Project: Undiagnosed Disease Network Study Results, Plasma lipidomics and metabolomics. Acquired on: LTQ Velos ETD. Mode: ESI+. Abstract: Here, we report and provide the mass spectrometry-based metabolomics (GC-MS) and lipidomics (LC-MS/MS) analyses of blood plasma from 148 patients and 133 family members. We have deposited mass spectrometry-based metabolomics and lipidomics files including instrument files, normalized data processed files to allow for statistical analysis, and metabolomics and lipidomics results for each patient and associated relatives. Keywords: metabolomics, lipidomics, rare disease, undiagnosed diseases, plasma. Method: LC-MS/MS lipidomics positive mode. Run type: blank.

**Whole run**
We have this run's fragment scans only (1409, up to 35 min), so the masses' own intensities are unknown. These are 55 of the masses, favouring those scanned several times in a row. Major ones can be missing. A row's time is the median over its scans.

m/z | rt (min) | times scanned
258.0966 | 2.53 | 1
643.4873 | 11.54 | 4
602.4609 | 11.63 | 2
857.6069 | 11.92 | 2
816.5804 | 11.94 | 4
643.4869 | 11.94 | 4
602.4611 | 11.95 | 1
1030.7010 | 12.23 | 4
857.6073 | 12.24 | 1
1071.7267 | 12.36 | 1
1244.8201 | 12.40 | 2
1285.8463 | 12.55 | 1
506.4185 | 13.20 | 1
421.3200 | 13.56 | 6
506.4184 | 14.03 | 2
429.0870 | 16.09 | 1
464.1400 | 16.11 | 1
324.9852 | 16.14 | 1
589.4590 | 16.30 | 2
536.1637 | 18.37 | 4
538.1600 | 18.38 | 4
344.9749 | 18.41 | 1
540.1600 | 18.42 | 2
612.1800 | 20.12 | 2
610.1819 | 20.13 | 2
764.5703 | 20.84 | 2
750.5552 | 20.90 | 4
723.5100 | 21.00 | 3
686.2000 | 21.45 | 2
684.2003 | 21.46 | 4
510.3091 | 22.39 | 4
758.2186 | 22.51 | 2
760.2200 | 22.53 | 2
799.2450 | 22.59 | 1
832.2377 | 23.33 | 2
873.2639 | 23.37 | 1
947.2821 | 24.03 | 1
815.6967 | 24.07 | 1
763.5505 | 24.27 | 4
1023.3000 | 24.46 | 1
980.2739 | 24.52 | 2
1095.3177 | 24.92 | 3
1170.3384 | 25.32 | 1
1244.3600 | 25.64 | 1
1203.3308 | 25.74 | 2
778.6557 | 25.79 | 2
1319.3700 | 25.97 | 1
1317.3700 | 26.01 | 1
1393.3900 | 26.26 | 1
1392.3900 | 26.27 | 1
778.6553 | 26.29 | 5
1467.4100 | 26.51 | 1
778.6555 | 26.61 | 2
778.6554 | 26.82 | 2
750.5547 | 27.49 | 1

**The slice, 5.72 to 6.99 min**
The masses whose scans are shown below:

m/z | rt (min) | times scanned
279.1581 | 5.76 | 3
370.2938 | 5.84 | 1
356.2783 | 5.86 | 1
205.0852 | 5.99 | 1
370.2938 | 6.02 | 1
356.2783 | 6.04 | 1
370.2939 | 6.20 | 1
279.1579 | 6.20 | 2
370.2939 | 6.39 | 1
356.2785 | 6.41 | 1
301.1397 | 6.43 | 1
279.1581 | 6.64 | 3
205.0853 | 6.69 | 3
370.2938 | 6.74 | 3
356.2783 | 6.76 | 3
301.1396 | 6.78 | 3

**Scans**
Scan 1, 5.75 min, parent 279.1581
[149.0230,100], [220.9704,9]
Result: C16H23O4+; most likely C16H22O4 as [M+H]+. No structure assigned. Confidence 0.83. Class: Benzene and substituted derivatives.
Peaks: 149.0230: C8H5O3+
Chance of each structure for C16H22O4 [M+H]+: Diisobutyl phthalate, CC(C)COC(=O)c1ccccc1C(=O)OCC(C)C (0.26); Octyl hydrogen phthalate, CCCCCCCCOC(=O)c1ccccc1C(=O)O (0.06); Dibutyl phthalate, CCCCOC(=O)c1ccccc1C(=O)OCCCC (0.06); something else (0.62)

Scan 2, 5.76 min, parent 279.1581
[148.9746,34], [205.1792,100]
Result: The ion is C16H23O4+. A better scan would help confirm this. Much of the strong signal is not assigned to this ion.

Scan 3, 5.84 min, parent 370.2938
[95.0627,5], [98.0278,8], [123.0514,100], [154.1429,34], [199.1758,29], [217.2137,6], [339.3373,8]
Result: Tentative composition C21H40NO4+. A better scan would help confirm this. Confidence 0.59.

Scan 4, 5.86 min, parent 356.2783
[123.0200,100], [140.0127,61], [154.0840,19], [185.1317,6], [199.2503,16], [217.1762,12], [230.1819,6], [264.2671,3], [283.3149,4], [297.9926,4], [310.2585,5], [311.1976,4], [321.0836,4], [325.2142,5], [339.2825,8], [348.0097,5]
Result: Tentative composition C20H38NO4+. A better scan would help confirm this.

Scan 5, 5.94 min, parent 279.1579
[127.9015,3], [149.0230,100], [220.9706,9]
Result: C16H23O4+; most likely C16H22O4 as [M+H]+. No structure assigned. Confidence 0.81. Class: Benzene and substituted derivatives.
Peaks: 149.0230: C8H5O3+
Chance of each structure for C16H22O4 [M+H]+: Dibutyl phthalate, CCCCOC(=O)c1ccccc1C(=O)OCCCC (0.26); Octyl hydrogen phthalate, CCCCCCCCOC(=O)c1ccccc1C(=O)O (0.07); Diisobutyl phthalate, CC(C)COC(=O)c1ccccc1C(=O)OCC(C)C (0.07); something else (0.60)

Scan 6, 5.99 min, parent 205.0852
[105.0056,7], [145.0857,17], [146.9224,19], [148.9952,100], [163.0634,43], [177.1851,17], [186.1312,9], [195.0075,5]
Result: Tentative composition C12H13O3+. A better scan would help confirm this. Much of the strong signal is not assigned to this ion.

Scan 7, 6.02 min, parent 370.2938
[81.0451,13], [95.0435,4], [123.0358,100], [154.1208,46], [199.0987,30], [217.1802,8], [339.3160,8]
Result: Tentative composition C21H40NO4+. A better scan would help confirm this.

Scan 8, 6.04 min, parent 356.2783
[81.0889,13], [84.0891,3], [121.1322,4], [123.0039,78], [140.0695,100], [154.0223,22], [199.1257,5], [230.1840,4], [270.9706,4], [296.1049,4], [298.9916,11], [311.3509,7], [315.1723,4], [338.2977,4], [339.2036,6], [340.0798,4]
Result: Tentative composition C20H38NO4+.

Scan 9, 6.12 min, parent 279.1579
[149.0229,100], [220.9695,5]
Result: C16H23O4+; most likely C16H22O4 as [M+H]+. No structure assigned. Confidence 0.95. Class: Benzene and substituted derivatives.
Peaks: 149.0229: C8H5O3+

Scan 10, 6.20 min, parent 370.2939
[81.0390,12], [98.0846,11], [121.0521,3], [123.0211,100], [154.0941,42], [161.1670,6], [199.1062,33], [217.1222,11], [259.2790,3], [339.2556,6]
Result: Tentative composition C21H40NO4+. A better scan would help confirm this. Much of the strong signal is not assigned to this ion.

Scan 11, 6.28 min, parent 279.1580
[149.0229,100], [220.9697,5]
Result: C16H23O4+; most likely C16H22O4 as [M+H]+. No structure assigned. Confidence 0.80. Class: Benzene and substituted derivatives.
Peaks: 149.0229: C8H5O3+
Chance of each structure for C16H22O4 [M+H]+: Diisobutyl phthalate, CC(C)COC(=O)c1ccccc1C(=O)OCC(C)C (0.21); Dibutyl phthalate, CCCCOC(=O)c1ccccc1C(=O)OCCCC (0.07); Octyl hydrogen phthalate, CCCCCCCCOC(=O)c1ccccc1C(=O)O (0.06); something else (0.66)

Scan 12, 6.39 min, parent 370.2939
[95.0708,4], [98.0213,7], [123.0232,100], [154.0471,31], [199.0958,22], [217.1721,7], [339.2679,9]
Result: Tentative composition C21H40NO4+. A better scan would help confirm this.

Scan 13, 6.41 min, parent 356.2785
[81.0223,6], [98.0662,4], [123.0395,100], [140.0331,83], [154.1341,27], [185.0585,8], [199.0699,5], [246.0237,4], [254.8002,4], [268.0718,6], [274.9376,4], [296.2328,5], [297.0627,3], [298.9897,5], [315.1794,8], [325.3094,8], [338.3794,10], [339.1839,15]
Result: Tentative composition C20H38NO4+.

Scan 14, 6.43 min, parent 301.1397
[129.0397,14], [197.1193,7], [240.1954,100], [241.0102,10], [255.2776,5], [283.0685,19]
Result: The ion is C16H22NaO4+. Another ion of the same compound would help confirm this.

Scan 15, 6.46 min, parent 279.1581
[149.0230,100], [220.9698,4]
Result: C16H23O4+; most likely C16H22O4 as [M+H]+. No structure assigned. Confidence 0.96. Class: Benzene and substituted derivatives.
Peaks: 149.0230: C8H5O3+

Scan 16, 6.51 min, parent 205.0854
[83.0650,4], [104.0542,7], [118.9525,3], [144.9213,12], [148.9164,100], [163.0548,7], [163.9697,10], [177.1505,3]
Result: Tentative composition C12H13O3+. A better scan would help confirm this. Much of the strong signal is not assigned to this ion.

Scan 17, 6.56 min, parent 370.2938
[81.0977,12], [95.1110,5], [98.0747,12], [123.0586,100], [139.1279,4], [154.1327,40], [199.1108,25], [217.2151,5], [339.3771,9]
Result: Tentative composition C21H40NO4+. A better scan would help confirm this. Much of the strong signal is not assigned to this ion.

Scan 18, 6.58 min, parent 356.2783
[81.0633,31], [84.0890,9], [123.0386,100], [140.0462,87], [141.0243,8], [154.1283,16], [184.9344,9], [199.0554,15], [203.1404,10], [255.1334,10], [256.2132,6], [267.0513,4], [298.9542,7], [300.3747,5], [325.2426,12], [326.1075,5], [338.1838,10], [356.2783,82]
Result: Tentative composition C20H38NO4+. A better scan would help confirm this. Much of the strong signal is not assigned to this ion.

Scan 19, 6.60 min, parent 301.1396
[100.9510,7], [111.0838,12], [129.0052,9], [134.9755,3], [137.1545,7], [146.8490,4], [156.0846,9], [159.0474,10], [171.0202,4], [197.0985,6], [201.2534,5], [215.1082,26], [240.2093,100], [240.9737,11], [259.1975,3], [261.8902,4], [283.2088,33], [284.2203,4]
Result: The ion is C16H22NaO4+. Another ion of the same compound would help confirm this.

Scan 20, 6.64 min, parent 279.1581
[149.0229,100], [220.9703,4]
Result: C16H23O4+; most likely C16H22O4 as [M+H]+. No structure assigned. Confidence 0.95. Class: Benzene and substituted derivatives.
Peaks: 149.0229: C8H5O3+
Chance of each structure for C16H22O4 [M+H]+: Diisobutyl phthalate, CC(C)COC(=O)c1ccccc1C(=O)OCC(C)C (0.22); Octyl hydrogen phthalate, CCCCCCCCOC(=O)c1ccccc1C(=O)O (0.07); Dibutyl phthalate, CCCCOC(=O)c1ccccc1C(=O)OCCCC (0.06); something else (0.65)

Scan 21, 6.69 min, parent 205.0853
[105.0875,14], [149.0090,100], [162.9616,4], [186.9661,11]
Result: Tentative composition C12H13O3+. A better scan would help confirm this. Much of the strong signal is not assigned to this ion.

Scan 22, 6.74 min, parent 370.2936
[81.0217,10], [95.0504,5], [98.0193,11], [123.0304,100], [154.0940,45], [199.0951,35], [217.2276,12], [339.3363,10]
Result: Tentative composition C21H40NO4+. A better scan would help confirm this. Confidence 0.80.
Peaks: 123.0304: C6H5NO2+•; 199.0951: C10H15O4+

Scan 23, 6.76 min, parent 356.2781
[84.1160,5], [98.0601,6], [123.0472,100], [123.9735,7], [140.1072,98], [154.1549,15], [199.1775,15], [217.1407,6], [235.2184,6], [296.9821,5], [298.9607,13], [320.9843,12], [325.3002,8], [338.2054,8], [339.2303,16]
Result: Tentative composition C20H38NO4+.

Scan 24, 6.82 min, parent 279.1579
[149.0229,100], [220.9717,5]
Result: C16H23O4+; most likely C16H22O4 as [M+H]+. No structure assigned. Confidence 0.76. Class: Benzene and substituted derivatives.
Peaks: 149.0229: C8H5O3+
Chance of each structure for C16H22O4 [M+H]+: Dibutyl phthalate, CCCCOC(=O)c1ccccc1C(=O)OCCCC (0.26); Diisobutyl phthalate, CC(C)COC(=O)c1ccccc1C(=O)OCC(C)C (0.07); Octyl hydrogen phthalate, CCCCCCCCOC(=O)c1ccccc1C(=O)O (0.06); something else (0.61)

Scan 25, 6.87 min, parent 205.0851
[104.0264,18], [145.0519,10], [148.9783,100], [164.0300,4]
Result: Tentative composition C12H13O3+. A better scan would help confirm this. Much of the strong signal is not assigned to this ion.

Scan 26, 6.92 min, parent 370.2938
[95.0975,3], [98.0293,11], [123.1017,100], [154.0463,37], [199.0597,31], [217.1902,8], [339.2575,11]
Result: Tentative composition C21H40NO4+. A better scan would help confirm this. Much of the strong signal is not assigned to this ion.

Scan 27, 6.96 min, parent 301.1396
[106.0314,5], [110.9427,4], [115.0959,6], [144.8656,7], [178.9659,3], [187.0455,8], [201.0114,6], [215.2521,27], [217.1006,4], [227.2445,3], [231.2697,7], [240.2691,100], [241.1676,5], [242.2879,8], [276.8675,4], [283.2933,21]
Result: Tentative composition C16H22NaO4+. A better scan would help confirm this.

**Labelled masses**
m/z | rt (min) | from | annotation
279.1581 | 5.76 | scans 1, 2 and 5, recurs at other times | probably C16H22O4 [M+H]+ (perhaps background, or a peak's tail)
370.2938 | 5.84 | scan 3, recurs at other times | tentatively C21H40NO4+ (perhaps background, or a peak's tail)
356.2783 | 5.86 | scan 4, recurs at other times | tentatively C20H38NO4+ (perhaps background, or a peak's tail)
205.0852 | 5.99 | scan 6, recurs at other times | tentatively C12H13O3+ (the spectrum may be mixed) (perhaps background, or a peak's tail)
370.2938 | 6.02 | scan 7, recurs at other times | tentatively C21H40NO4+ (perhaps background, or a peak's tail)
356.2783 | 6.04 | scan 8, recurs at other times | tentatively C20H38NO4+ (perhaps background, or a peak's tail)
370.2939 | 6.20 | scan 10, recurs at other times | tentatively C21H40NO4+ (the spectrum may be mixed) (perhaps background, or a peak's tail)
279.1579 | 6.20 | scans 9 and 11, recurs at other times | probably C16H22O4 [M+H]+ (perhaps background, or a peak's tail)
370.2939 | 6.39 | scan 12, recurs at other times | tentatively C21H40NO4+ (perhaps background, or a peak's tail)
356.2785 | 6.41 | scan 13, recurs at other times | tentatively C20H38NO4+ (perhaps background, or a peak's tail)
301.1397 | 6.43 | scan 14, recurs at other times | probably C16H22NaO4+ (perhaps background, or a peak's tail)
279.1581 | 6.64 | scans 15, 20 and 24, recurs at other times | probably C16H22O4 [M+H]+ (perhaps background, or a peak's tail)
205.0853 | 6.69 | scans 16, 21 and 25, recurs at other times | tentatively C12H13O3+ (the spectrum may be mixed) (perhaps background, or a peak's tail)
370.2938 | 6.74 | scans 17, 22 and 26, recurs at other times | tentatively C21H40NO4+ (the spectrum may be mixed) (perhaps background, or a peak's tail)
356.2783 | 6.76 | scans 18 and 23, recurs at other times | tentatively C20H38NO4+ (the spectrum may be mixed) (perhaps background, or a peak's tail)
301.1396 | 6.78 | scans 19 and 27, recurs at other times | probably C16H22NaO4+ (perhaps background, or a peak's tail)